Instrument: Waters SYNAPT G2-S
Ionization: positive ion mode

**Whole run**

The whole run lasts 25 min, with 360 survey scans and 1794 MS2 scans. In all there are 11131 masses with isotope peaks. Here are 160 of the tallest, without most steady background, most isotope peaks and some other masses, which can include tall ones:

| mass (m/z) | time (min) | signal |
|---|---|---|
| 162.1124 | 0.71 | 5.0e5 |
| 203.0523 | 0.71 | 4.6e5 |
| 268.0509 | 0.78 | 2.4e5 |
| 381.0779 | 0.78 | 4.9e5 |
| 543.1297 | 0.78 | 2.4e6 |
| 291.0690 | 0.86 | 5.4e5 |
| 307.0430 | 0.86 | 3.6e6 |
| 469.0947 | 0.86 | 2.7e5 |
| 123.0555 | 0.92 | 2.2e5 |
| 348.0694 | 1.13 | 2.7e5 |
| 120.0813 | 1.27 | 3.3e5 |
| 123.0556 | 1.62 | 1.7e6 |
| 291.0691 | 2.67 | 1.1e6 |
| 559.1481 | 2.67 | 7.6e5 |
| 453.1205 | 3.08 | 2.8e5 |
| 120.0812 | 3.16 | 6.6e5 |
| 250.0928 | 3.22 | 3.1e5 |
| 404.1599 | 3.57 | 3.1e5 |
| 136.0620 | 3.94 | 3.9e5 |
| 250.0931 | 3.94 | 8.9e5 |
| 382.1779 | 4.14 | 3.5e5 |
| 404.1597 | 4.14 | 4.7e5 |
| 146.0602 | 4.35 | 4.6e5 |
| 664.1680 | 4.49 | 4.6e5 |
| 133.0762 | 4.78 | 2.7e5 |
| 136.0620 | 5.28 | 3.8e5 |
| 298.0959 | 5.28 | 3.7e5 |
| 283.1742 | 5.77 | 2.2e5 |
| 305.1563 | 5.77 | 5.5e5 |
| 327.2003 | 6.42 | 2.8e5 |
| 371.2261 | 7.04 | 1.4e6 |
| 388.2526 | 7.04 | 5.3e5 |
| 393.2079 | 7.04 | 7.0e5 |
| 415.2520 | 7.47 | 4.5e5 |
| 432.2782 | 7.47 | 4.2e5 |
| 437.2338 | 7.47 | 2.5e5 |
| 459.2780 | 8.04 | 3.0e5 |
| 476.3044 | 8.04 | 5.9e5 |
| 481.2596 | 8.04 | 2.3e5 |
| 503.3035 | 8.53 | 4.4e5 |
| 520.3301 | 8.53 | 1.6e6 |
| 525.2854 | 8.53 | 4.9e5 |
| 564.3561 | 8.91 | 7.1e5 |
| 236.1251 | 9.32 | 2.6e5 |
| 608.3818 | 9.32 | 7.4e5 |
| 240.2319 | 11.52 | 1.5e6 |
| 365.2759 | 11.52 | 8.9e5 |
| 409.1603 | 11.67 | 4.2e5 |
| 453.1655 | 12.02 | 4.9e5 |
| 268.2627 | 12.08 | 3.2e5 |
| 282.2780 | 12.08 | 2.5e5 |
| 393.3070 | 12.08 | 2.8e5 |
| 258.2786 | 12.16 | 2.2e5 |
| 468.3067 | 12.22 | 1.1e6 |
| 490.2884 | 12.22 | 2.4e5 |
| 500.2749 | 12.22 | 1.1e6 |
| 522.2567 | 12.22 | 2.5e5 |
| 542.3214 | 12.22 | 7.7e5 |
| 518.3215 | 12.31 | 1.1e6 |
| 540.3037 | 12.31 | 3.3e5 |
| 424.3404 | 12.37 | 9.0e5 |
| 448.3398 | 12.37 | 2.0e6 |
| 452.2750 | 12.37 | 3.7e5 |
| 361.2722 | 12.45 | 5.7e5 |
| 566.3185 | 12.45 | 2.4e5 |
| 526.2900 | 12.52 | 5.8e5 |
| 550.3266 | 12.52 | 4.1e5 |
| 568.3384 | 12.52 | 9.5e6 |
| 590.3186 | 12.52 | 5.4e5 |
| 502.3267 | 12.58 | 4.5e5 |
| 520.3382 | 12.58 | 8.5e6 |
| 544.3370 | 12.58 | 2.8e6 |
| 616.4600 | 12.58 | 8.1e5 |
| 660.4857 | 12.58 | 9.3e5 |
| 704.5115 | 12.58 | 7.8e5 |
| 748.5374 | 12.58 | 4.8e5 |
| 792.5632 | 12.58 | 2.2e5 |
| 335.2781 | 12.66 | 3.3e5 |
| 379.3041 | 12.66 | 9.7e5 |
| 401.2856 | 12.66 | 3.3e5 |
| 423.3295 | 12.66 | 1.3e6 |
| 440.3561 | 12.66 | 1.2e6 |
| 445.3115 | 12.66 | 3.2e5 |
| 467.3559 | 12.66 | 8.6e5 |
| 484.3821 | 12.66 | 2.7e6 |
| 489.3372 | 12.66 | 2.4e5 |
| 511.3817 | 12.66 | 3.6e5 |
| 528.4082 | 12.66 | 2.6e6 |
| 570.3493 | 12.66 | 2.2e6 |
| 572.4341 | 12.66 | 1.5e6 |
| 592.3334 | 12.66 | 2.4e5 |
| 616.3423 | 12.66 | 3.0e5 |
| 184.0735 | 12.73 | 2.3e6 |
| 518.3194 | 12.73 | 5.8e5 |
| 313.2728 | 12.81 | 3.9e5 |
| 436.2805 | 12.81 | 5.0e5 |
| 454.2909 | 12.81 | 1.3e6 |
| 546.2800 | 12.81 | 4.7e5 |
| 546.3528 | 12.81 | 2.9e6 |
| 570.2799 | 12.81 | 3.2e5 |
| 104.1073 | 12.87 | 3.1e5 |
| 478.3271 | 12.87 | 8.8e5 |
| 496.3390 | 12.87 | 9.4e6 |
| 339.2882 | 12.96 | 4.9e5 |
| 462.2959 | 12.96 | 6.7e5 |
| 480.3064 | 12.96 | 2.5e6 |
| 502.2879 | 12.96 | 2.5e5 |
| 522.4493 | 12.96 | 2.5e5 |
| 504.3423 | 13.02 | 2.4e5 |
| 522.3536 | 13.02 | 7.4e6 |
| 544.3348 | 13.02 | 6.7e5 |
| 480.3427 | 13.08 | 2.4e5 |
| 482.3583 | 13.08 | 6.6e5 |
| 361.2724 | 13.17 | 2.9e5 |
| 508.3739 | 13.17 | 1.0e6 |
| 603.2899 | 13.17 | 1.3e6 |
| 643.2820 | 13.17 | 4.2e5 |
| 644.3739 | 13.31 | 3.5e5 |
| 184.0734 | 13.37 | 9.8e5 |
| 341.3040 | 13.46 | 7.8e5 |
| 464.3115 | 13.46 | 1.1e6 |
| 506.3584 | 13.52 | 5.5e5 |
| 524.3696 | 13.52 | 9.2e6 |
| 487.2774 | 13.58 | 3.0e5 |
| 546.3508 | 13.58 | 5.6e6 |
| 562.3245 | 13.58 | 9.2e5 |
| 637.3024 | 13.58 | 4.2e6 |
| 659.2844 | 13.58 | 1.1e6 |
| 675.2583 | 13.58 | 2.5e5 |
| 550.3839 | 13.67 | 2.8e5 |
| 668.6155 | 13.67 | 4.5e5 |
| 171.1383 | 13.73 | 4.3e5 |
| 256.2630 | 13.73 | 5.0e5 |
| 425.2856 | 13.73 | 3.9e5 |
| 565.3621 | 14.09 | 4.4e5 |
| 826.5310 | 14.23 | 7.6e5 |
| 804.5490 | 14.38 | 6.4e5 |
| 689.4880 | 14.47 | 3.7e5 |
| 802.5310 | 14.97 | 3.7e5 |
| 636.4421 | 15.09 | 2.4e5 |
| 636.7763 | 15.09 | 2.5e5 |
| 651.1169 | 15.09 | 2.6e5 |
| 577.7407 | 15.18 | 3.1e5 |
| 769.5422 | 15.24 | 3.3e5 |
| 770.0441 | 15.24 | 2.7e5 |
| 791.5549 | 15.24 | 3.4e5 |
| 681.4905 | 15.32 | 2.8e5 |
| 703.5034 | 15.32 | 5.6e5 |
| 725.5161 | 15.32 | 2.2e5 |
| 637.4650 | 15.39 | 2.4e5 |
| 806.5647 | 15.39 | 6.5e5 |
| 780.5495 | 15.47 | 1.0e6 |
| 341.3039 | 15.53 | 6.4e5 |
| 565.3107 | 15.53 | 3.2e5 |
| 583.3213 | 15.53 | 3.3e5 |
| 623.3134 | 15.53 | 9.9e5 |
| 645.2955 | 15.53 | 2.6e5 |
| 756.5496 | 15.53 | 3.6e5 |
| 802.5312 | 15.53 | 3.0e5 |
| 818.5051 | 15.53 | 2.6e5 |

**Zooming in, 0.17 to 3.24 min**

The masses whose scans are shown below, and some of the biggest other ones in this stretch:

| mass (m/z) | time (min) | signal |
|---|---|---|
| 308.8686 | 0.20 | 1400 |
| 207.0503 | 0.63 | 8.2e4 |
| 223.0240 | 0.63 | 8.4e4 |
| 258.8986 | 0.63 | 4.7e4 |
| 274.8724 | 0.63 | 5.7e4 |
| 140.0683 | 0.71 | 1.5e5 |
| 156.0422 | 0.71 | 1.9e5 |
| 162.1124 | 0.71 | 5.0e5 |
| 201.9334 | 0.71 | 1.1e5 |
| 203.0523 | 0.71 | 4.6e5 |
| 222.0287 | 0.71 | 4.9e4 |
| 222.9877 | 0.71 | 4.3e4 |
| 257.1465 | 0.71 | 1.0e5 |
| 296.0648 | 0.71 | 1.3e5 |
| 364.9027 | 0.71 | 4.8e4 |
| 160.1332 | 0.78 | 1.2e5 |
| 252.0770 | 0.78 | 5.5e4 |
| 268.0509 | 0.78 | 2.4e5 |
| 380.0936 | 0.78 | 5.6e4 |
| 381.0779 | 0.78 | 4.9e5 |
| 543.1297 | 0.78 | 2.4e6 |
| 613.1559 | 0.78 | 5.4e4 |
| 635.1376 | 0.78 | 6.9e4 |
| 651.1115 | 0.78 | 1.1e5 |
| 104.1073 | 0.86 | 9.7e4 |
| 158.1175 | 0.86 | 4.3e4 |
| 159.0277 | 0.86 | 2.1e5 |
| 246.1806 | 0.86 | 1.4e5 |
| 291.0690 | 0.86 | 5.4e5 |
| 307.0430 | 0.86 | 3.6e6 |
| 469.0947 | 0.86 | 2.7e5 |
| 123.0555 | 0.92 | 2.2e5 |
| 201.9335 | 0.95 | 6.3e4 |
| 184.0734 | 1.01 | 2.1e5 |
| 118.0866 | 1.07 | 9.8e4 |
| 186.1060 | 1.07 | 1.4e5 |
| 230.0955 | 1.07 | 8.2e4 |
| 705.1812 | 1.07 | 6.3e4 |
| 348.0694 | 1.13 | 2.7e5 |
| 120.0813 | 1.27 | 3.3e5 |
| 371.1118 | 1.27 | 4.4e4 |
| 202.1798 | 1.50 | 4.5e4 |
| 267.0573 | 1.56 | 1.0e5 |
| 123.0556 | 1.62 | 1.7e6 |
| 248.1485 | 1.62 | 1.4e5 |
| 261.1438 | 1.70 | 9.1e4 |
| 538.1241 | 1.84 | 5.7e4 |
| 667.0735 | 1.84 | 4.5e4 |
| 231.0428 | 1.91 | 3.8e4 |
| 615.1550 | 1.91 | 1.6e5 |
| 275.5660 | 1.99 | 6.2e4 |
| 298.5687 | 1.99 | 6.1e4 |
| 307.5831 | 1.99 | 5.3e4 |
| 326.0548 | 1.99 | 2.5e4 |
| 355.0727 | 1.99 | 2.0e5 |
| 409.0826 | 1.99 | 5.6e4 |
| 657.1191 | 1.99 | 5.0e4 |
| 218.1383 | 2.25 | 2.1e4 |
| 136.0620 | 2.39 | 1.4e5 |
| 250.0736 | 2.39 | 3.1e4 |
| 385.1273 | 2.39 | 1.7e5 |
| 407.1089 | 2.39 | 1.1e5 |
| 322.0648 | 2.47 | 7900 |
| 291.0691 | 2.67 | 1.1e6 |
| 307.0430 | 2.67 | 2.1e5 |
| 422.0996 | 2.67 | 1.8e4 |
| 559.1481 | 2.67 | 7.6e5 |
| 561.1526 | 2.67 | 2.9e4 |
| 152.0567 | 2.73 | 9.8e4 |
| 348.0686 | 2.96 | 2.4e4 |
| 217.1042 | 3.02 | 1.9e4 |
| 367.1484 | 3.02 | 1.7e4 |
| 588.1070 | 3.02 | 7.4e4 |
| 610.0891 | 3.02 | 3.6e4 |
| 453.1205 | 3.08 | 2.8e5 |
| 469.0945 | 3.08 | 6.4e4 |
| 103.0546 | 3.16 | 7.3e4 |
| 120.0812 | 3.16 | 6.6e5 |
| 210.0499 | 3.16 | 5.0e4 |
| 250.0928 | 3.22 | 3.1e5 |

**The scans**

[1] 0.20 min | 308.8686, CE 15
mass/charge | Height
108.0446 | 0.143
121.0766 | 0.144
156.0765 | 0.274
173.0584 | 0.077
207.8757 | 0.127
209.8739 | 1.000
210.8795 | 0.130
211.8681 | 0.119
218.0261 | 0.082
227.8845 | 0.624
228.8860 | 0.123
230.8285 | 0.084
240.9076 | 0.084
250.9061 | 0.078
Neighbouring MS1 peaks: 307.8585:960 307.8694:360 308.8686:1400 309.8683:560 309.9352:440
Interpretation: Fragments with one fitting formula: 108.0446 C6H6NO+. The spectrum may be mixed.

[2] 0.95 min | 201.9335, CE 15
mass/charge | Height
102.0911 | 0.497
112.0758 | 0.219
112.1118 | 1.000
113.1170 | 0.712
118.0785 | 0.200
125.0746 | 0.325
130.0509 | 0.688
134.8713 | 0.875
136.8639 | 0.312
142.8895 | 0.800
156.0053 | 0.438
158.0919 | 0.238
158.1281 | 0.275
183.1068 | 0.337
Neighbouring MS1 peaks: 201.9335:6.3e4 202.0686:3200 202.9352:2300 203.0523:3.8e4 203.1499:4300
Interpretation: No annotation.

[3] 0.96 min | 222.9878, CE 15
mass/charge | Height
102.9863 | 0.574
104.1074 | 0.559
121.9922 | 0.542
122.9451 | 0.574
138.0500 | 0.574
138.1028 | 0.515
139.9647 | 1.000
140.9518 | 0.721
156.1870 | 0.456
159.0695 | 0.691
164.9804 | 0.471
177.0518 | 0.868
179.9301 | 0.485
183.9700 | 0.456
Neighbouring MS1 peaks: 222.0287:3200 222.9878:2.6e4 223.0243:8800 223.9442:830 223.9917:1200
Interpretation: Not annotated.

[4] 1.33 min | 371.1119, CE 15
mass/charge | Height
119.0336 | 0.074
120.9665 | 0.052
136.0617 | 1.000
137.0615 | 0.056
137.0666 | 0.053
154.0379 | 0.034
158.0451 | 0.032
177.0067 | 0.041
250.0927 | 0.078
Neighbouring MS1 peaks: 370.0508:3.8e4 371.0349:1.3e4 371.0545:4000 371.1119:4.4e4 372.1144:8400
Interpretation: [M+H]+ of C13H18N6O5S; a weak lead is s-adenosyl-l-cysteine, Nc1ncnc2c1ncn2C1OC(CSCC(N)C(=O)O)C(O)C1O or something close to it. Likely class: 5'-deoxyribonucleosides.
Assigned peaks: 119.0336 C4H7O4+; 136.0617 C5H6N5+; 250.0927 C10H12N5O3+
Chance of each structure for C13H18N6O5S [M+H]+: s-adenosyl-l-cysteine, Nc1ncnc2c1ncn2C1OC(CSCC(N)C(=O)O)C(O)C1O (32%); something else (68%)

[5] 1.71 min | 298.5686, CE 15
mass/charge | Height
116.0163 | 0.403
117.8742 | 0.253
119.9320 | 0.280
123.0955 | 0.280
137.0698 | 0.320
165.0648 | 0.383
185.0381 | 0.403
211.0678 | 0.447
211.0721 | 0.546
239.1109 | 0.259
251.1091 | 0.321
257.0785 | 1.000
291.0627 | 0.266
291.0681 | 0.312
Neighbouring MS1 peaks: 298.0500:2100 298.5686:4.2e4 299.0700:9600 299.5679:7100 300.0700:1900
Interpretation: Unknown.

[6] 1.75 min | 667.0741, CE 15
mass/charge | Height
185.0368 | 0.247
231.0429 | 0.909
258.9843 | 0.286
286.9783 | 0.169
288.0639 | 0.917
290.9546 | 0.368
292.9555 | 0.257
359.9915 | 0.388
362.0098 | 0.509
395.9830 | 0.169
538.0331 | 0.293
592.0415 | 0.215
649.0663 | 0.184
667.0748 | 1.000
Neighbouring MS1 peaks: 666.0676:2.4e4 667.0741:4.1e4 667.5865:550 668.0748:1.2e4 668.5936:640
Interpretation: Neutral losses: H2O to 649.0663, C5H7NO3 to 538.0331.

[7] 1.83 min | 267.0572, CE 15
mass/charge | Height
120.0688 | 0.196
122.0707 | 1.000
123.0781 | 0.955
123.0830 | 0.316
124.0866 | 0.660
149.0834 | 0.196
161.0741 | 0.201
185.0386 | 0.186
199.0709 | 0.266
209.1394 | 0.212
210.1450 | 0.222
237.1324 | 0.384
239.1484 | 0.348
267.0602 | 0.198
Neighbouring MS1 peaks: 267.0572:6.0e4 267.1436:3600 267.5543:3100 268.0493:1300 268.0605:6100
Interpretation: No annotation.

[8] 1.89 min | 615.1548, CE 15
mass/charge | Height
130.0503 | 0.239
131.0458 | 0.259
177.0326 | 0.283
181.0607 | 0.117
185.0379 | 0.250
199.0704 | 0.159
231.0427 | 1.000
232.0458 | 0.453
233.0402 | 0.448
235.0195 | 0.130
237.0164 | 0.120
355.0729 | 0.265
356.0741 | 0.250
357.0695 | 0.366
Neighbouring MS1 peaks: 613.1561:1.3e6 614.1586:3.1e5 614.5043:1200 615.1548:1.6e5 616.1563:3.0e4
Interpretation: Fragments with one fitting formula: 130.0503 C5H8NO3+.

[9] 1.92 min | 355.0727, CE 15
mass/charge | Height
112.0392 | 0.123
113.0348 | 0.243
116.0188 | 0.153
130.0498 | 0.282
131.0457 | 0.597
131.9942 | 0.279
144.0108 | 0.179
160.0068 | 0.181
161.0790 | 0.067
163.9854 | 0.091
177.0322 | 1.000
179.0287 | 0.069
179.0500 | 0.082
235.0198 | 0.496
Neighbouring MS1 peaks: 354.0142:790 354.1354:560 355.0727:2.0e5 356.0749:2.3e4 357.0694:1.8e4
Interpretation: [M+H]+ of C10H18N4O6S2; a weak lead is Cys-Gly disulfide, NC(CSSCC(N)C(=O)NCC(=O)O)C(=O)NCC(=O)O or something close to it.
Assigned peaks: 112.0392 C5H6NO2+; 113.0348 C4H5N2O2+; 130.0498 C5H8NO3+; 131.0457 C4H7N2O3+; 131.9942 C4H6NS2+; 144.0108 C5H6NO2S+; 160.0068 C5H6NO3S+; 177.0322 C5H9N2O3S+; 235.0198 C7H11N2O3S2+
Chance of each structure for C10H18N4O6S2 [M+H]+: Cys-Gly disulfide, NC(CSSCC(N)C(=O)NCC(=O)O)C(=O)NCC(=O)O (36%); something else (64%)

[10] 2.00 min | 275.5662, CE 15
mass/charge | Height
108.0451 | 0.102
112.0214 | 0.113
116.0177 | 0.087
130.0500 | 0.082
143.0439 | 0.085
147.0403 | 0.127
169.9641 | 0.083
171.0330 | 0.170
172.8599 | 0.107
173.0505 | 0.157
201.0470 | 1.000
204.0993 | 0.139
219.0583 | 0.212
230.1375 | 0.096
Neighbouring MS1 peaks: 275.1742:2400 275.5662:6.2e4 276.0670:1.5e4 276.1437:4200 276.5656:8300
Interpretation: Likely multiply charged ion. Another ion of the same compound would help confirm this.

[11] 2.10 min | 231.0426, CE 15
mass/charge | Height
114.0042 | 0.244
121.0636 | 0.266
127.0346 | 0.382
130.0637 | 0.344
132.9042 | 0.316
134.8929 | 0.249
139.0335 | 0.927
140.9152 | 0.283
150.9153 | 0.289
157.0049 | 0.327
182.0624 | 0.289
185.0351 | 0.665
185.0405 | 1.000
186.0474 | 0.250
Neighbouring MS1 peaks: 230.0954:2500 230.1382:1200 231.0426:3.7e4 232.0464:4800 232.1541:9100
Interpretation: Best ion formula, uncertain: C8H11N2O4S+. This scan alone may not settle the call. Much of the strong signal is not assigned to this ion.

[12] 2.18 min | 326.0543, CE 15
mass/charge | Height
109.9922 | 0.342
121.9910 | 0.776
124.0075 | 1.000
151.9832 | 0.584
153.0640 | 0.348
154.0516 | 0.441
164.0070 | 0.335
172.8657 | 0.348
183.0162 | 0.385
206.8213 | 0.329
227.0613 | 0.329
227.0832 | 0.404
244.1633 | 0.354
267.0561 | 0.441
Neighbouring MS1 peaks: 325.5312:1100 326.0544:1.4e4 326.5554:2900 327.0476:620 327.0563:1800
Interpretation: Likely multiply charged ion. Another ion of the same compound would help confirm this.

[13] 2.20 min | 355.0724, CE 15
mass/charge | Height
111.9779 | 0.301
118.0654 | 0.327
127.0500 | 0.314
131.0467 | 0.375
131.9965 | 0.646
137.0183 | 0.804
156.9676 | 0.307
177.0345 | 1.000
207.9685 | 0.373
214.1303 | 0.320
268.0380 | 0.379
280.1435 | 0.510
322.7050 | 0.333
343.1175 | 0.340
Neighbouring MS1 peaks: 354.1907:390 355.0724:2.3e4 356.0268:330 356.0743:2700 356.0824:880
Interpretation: Fragments with one fitting formula: 127.0500 C5H7N2O2+, 118.0654 C8H8N+.

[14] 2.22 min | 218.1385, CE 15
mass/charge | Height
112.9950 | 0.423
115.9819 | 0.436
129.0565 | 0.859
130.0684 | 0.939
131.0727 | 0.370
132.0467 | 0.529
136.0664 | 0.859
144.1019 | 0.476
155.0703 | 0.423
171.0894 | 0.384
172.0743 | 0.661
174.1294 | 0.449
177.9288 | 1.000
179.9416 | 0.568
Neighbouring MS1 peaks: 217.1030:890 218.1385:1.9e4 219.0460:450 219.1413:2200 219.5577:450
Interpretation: Best ion formula, uncertain: C10H20NO4+. This scan alone may not settle the call. Much of the strong signal is not assigned to this ion.

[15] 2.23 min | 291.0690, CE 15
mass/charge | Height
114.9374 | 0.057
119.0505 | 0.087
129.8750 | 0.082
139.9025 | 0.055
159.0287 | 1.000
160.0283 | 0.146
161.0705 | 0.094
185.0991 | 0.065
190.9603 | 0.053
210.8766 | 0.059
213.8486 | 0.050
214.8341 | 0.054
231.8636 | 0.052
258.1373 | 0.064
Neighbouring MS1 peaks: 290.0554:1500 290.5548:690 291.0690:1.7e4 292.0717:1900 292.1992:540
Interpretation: Likely Inosine, O=c1nc[nH]c2c1ncn2C1OC(CO)C(O)C1O (C10H12N4O5, [M+Na]+). This scan alone may not settle the call.
Assigned peaks: 161.0705 C9H9N2O+
Chance of each structure for C10H12N4O5 [M+Na]+: Inosine, O=c1nc[nH]c2c1ncn2C1OC(CO)C(O)C1O (71%); something else (29%)

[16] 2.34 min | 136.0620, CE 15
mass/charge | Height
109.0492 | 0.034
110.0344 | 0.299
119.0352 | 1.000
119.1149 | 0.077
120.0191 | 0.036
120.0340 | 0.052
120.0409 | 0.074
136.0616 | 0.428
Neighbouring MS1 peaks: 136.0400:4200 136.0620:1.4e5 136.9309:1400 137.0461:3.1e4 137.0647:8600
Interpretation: Ion formula C5H6N5+; adduct and structure open. This scan alone may not settle the call.
Assigned peaks: 119.0352 C5H3N4+ (loss of NH3); 136.0616 C5H6N5+ precursor

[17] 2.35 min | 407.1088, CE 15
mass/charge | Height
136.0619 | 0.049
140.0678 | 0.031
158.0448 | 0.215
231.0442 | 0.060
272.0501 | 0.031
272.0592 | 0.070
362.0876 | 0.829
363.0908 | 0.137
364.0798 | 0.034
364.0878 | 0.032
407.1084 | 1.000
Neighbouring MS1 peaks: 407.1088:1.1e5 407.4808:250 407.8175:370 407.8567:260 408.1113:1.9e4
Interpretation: Likely S-adenosylhomocysteine, Nc1ncnc2c1ncn2C1OC(CSCCC(N)C(=O)O)C(O)C1O (C14H20N6O5S, [M+Na]+). Likely class: 5'-deoxyribonucleosides.
Assigned peaks: 136.0619 C5H6N5+ protonated adenine; 158.0448 C6H8NO4+; 362.0876 C13H17N5NaO4S+ (loss of CH3NO); 407.1084 C14H20N6NaO5S+ precursor
Chance of each structure for C14H20N6O5S [M+Na]+: S-adenosylhomocysteine, Nc1ncnc2c1ncn2C1OC(CSCCC(N)C(=O)O)C(O)C1O (83%); Nc1ccnc2c1nnn2C1OC(CSCCC(N)C(=O)O)C(O)C1O (5%); something else (12%)

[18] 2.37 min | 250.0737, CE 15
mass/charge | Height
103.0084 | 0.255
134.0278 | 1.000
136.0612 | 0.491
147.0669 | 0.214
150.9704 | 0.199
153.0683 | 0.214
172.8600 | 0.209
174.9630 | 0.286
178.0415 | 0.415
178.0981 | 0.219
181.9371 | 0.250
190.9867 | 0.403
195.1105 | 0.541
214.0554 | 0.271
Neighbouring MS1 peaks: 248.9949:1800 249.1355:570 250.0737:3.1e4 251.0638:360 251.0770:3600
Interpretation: Unknown.

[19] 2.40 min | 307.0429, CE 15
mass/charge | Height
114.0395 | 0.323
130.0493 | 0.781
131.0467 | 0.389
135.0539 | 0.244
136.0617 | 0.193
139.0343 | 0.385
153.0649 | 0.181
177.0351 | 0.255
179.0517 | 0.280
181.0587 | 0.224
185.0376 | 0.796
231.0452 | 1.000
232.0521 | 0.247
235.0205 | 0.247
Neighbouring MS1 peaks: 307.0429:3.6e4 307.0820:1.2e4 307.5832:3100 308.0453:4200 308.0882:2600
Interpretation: Appears at about the same time as scan 15, and the two masses fit one molecule, C10H12N4O5, as [M+Na]+ there and [M+K]+ here. Going by this scan only: Fragments with one fitting formula: 130.0493 C5H8NO3+.

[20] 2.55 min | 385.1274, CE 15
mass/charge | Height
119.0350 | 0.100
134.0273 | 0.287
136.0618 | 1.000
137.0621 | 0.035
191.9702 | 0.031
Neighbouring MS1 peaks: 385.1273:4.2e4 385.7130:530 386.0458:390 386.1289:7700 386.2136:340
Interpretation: This mass peaks at the same time as that of scan 17, and the two masses fit one molecule, C14H20N6O5S, as [M+Na]+ there and [M+H]+ here. S-adenosylhomocysteine, Nc1ncnc2c1ncn2C1OC(CSCCC(N)C(=O)O)C(O)C1O or a close isomer (C14H20N6O5S, [M+H]+). Likely class: 5'-deoxyribonucleosides.
Assigned peaks: 119.0350 C5H3N4+; 134.0273 C4H8NO2S+; 136.0618 C5H6N5+
Chance of each structure for C14H20N6O5S [M+H]+: S-adenosylhomocysteine, Nc1ncnc2c1ncn2C1OC(CSCCC(N)C(=O)O)C(O)C1O (34%); something else (66%)

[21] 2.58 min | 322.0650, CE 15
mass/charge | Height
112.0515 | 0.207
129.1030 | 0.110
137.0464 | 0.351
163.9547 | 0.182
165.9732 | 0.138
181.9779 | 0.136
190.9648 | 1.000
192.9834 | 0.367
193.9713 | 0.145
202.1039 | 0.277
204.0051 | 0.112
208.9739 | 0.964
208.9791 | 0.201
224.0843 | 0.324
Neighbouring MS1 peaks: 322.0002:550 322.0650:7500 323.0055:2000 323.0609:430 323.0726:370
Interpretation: Best ion formula, uncertain: C9H18NNaO8P+. This scan alone may not settle the call. Much of the strong signal is not assigned to this ion.

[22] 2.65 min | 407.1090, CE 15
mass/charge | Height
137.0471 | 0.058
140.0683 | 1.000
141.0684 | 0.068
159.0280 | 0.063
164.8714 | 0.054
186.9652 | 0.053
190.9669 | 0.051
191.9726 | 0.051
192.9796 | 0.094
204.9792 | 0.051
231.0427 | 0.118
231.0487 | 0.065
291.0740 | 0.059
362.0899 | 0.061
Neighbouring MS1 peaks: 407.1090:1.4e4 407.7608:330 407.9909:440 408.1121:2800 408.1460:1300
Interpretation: [M+Na]+ of C14H20N6O5S; best candidate, uncertain: S-adenosylhomocysteine, Nc1ncnc2c1ncn2C1OC(CSCCC(N)C(=O)O)C(O)C1O. This scan alone may not settle the call.
Assigned peaks: 140.0683 C5H11NNaO2+; 192.9796 C4H2N4NaO2S+; 362.0899 C13H17N5NaO4S+ (loss of CH3NO)
Chance of each structure for C14H20N6O5S [M+Na]+: S-adenosylhomocysteine, Nc1ncnc2c1ncn2C1OC(CSCCC(N)C(=O)O)C(O)C1O (54%); Nc1ncnc2c1ncn2C1OC(CCSCC(N)C(=O)O)C(O)C1O (3%); something else (43%)

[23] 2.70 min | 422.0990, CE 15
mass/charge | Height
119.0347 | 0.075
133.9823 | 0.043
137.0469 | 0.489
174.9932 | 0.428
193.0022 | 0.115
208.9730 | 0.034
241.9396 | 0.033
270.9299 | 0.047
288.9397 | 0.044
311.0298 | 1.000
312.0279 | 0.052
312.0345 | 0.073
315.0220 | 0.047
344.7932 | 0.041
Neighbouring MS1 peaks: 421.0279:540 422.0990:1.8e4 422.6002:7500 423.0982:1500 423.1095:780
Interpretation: Likely multiply charged ion. Another ion of the same compound would help confirm this.

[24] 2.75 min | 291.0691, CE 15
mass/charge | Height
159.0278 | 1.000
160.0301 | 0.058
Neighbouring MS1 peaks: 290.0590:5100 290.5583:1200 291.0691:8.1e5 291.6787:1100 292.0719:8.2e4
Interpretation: [M+Na]+ of C10H12N4O5; best candidate, uncertain: Inosine, O=c1nc[nH]c2c1ncn2C1OC(CO)C(O)C1O.
Assigned peaks: 159.0278 C5H4N4NaO+
Chance of each structure for C10H12N4O5 [M+Na]+: Inosine, O=c1nc[nH]c2c1ncn2C1OC(CO)C(O)C1O (65%); something else (35%)

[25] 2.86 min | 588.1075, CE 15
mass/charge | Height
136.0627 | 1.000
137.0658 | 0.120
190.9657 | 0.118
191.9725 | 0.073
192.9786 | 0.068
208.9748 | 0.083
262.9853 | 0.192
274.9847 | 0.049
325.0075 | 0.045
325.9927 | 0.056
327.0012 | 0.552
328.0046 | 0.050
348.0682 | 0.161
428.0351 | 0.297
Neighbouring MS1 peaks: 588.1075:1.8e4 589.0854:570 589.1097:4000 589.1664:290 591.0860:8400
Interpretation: [M+H]+ of C17H27N5O14P2; a weak lead is CCOC1OC(COP(=O)(O)OP(=O)(O)OCC2OC(n3cnc4c(N)ncnc43)C(O)C2O)C(O)C1O or something close to it. Likely class: Purine nucleotides.
Assigned peaks: 190.9657 C5H5O4P2+; 191.9725 C3H4N3O3P2+; 327.0012 C11H8N2O8P+

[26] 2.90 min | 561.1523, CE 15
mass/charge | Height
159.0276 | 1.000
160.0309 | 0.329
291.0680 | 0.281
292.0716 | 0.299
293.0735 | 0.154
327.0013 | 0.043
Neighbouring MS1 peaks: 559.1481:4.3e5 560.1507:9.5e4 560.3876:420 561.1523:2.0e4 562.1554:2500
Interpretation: No annotation.

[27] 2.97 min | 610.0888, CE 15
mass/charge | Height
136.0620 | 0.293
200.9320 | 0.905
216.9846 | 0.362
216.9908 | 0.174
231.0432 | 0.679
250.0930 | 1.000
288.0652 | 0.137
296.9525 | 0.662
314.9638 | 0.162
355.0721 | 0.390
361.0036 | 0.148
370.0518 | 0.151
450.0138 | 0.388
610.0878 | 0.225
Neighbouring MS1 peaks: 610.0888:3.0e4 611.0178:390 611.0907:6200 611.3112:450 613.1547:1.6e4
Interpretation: Comes out with scan 25, and together they fit one molecule, C17H27N5O14P2, as [M+H]+ there and [M+Na]+ here. [M+Na]+ of C17H27N5O14P2; a weak lead is CCOC1OC(COP(=O)(O)OP(=O)(O)OCC2OC(n3cnc4c(N)ncnc43)C(O)C2O)C(O)C1O or something close to it.
Assigned peaks: 136.0620 C5H6N5+; 610.0878 C17H27N5NaO14P2+ precursor

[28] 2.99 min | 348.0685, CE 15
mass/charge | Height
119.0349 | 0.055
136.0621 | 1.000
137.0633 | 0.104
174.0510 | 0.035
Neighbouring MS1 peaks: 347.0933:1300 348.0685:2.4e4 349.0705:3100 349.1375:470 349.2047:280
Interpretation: Elutes with scan 25, whose fragments include this mass, so it may be a piece broken off in the ion source. Without that clue: Likely adenosine 5'-monophosphate, Nc1ncnc2c1ncn2C1OC(COP(=O)(O)O)C(O)C1O or a close isomer (C10H14N5O7P, [M+H]+).
Assigned peaks: 136.0621 C5H6N5+
Chance of each structure for C10H14N5O7P [M+H]+: adenosine 5'-monophosphate, Nc1ncnc2c1ncn2C1OC(COP(=O)(O)O)C(O)C1O (28%); 3'-AMP, Nc1ncnc2c1ncn2C1OC(CO)C(OP(=O)(O)O)C1O (5%); 2'-Adenylic acid, Nc1ncnc2c1ncn2C1OC(CO)C(O)C1OP(=O)(O)O (4%); something else (63%)

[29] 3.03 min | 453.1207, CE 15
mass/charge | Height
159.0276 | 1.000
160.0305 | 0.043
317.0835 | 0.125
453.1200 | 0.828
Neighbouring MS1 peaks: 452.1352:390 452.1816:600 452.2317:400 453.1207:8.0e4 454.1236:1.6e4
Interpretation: Tentative formulas, best first: C22H21N4O5S+, score 0.59. The first would be C22H20N4O5S as [M+H]+.

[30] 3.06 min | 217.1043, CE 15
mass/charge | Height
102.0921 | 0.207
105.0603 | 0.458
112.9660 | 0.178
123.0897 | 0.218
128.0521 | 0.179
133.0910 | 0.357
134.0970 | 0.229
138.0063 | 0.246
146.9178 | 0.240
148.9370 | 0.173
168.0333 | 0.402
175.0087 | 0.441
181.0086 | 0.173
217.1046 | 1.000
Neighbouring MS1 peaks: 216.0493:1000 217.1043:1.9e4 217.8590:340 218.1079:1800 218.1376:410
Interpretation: Unknown.

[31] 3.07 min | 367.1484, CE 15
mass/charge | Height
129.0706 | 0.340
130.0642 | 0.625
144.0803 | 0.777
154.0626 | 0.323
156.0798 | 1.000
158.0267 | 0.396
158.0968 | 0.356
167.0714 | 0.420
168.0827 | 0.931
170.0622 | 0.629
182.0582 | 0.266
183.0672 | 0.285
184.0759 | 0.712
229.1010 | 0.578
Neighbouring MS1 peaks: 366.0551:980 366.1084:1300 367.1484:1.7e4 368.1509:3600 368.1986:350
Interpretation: The ion at 184.0759 would be the monomer if this is a proton-bound dimer. Fragments with one fitting formula: 158.0968 C11H12N+, 144.0803 C10H10N+, 129.0706 C10H9+.

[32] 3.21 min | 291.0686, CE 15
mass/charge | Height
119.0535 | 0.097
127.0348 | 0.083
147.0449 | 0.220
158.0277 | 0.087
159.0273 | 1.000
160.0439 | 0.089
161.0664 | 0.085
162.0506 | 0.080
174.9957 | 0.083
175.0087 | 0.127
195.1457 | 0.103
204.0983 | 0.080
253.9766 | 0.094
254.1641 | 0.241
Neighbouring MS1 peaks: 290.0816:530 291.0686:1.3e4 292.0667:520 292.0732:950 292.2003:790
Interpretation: Likely Inosine, O=c1nc[nH]c2c1ncn2C1OC(CO)C(O)C1O (C10H12N4O5, [M+Na]+). This scan alone may not settle the call.
Assigned peaks: 159.0273 C5H4N4NaO+; 161.0664 C4H9N4O3+; 162.0506 C4H8N3O4+
Chance of each structure for C10H12N4O5 [M+Na]+: Inosine, O=c1nc[nH]c2c1ncn2C1OC(CO)C(O)C1O (86%); something else (14%)

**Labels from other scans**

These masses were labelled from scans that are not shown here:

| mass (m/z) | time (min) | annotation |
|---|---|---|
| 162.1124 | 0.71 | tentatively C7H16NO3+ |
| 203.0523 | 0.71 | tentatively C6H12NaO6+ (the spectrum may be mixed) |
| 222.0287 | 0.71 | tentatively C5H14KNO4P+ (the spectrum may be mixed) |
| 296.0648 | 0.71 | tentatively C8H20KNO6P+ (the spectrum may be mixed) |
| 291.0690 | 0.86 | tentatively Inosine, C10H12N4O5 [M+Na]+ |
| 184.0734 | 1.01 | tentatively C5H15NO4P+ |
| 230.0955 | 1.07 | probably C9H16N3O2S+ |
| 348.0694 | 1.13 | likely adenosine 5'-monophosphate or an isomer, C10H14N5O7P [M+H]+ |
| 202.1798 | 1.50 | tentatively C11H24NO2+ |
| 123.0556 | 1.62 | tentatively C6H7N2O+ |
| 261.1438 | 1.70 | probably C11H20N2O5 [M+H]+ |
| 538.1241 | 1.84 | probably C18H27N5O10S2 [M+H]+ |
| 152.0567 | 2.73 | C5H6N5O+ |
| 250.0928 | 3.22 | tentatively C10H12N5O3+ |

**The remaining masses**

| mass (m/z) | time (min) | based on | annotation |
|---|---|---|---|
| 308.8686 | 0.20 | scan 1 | unknown |
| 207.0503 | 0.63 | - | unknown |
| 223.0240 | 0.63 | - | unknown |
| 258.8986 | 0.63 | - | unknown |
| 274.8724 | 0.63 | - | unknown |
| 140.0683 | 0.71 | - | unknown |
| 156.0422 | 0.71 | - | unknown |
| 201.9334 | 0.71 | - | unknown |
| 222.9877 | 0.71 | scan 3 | unknown |
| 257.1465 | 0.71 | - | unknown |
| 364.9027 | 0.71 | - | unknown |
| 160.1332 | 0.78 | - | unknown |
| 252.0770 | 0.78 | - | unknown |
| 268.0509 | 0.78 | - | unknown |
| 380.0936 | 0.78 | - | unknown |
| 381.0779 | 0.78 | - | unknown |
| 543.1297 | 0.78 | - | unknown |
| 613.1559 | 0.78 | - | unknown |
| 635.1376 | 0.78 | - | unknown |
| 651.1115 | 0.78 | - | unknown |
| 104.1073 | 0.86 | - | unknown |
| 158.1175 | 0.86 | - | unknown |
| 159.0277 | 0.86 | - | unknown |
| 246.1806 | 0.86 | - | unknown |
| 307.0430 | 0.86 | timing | probably [M+K]+ of the molecule that gives 291.0690 (tentatively Inosine) |
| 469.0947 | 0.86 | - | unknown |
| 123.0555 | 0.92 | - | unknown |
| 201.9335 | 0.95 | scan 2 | unknown |
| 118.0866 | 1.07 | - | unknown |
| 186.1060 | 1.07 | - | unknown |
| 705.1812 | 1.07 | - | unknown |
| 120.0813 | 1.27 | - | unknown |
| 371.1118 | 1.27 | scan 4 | tentatively s-adenosyl-l-cysteine or an isomer, C13H18N6O5S [M+H]+ |
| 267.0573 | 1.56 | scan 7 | unknown |
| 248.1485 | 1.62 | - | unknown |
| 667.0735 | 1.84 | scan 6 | unknown |
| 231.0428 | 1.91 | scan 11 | tentatively C8H11N2O4S+ (the spectrum may be mixed) |
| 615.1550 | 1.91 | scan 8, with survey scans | probably an isotope peak of 613.1561 |
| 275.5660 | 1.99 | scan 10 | probably a multiply charged ion |
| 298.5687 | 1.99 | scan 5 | unknown |
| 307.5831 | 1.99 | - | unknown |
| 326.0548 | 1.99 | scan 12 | probably a multiply charged ion |
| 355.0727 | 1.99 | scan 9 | tentatively Cys-Gly disulfide or an isomer, C10H18N4O6S2 [M+H]+ |
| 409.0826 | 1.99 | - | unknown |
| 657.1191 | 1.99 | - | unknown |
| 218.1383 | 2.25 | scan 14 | tentatively C10H20NO4+ (the spectrum may be mixed) |
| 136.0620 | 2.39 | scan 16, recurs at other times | probably C5H6N5+ (perhaps background, or a peak's tail) |
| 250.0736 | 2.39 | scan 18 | unknown |
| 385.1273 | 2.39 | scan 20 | S-adenosylhomocysteine or an isomer, C14H20N6O5S [M+H]+ |
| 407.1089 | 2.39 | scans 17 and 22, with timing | probably [M+Na]+ of the molecule that gives 385.1273 (S-adenosylhomocysteine or an isomer) |
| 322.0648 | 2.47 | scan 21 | tentatively C9H18NNaO8P+ (the spectrum may be mixed) |
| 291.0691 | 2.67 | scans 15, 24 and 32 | likely Inosine, C10H12N4O5 [M+Na]+ |
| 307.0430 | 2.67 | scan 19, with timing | probably [M+K]+ of the molecule that gives 291.0691 (likely Inosine) |
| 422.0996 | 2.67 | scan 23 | probably a multiply charged ion |
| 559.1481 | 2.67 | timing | probably [2M+Na]+ of the molecule that gives 291.0691 (likely Inosine) |
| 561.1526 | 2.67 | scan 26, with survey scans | probably an isotope peak of 559.1481 |
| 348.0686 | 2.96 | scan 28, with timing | likely adenosine 5'-monophosphate or an isomer, C10H14N5O7P [M+H]+, though it may just be an in-source fragment of the molecule that gives 588.1070 (C17H27N5O14P2) |
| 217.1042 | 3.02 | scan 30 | unknown |
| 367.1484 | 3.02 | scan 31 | unknown |
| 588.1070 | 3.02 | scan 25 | tentatively CCOC1OC(COP(=O)(O)OP(=O)(O)OCC2OC(n3cnc4c(N)ncnc43)C(O)C2O)C(O)C1O or an isomer, C17H27N5O14P2 [M+H]+ |
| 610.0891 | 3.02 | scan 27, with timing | probably [M+Na]+ of the molecule that gives 588.1070 (C17H27N5O14P2) |
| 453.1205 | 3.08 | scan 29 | unknown |
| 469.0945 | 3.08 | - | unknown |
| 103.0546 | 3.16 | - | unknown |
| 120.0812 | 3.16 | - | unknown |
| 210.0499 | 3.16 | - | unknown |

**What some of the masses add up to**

- At 0.86 min, 2 masses probably come from one molecule, tentatively Inosine (C10H12N4O5): 291.0690 [M+Na]+ and 307.0430 [M+K]+.
- At 2.39 min, 2 masses probably come from one molecule, S-adenosylhomocysteine or an isomer (C14H20N6O5S): 385.1273 [M+H]+ and 407.1089 [M+Na]+.
- At 2.67 min, 3 masses probably come from one molecule, likely Inosine (C10H12N4O5): 291.0691 [M+Na]+, 307.0430 [M+K]+ and 559.1481 [2M+Na]+.
- At 3.02 min, 2 masses probably come from one molecule, tentatively CCOC1OC(COP(=O)(O)OP(=O)(O)OCC2OC(n3cnc4c(N)ncnc43)C(O)C2O)C(O)C1O or an isomer (C17H27N5O14P2): 588.1070 [M+H]+ and 610.0891 [M+Na]+.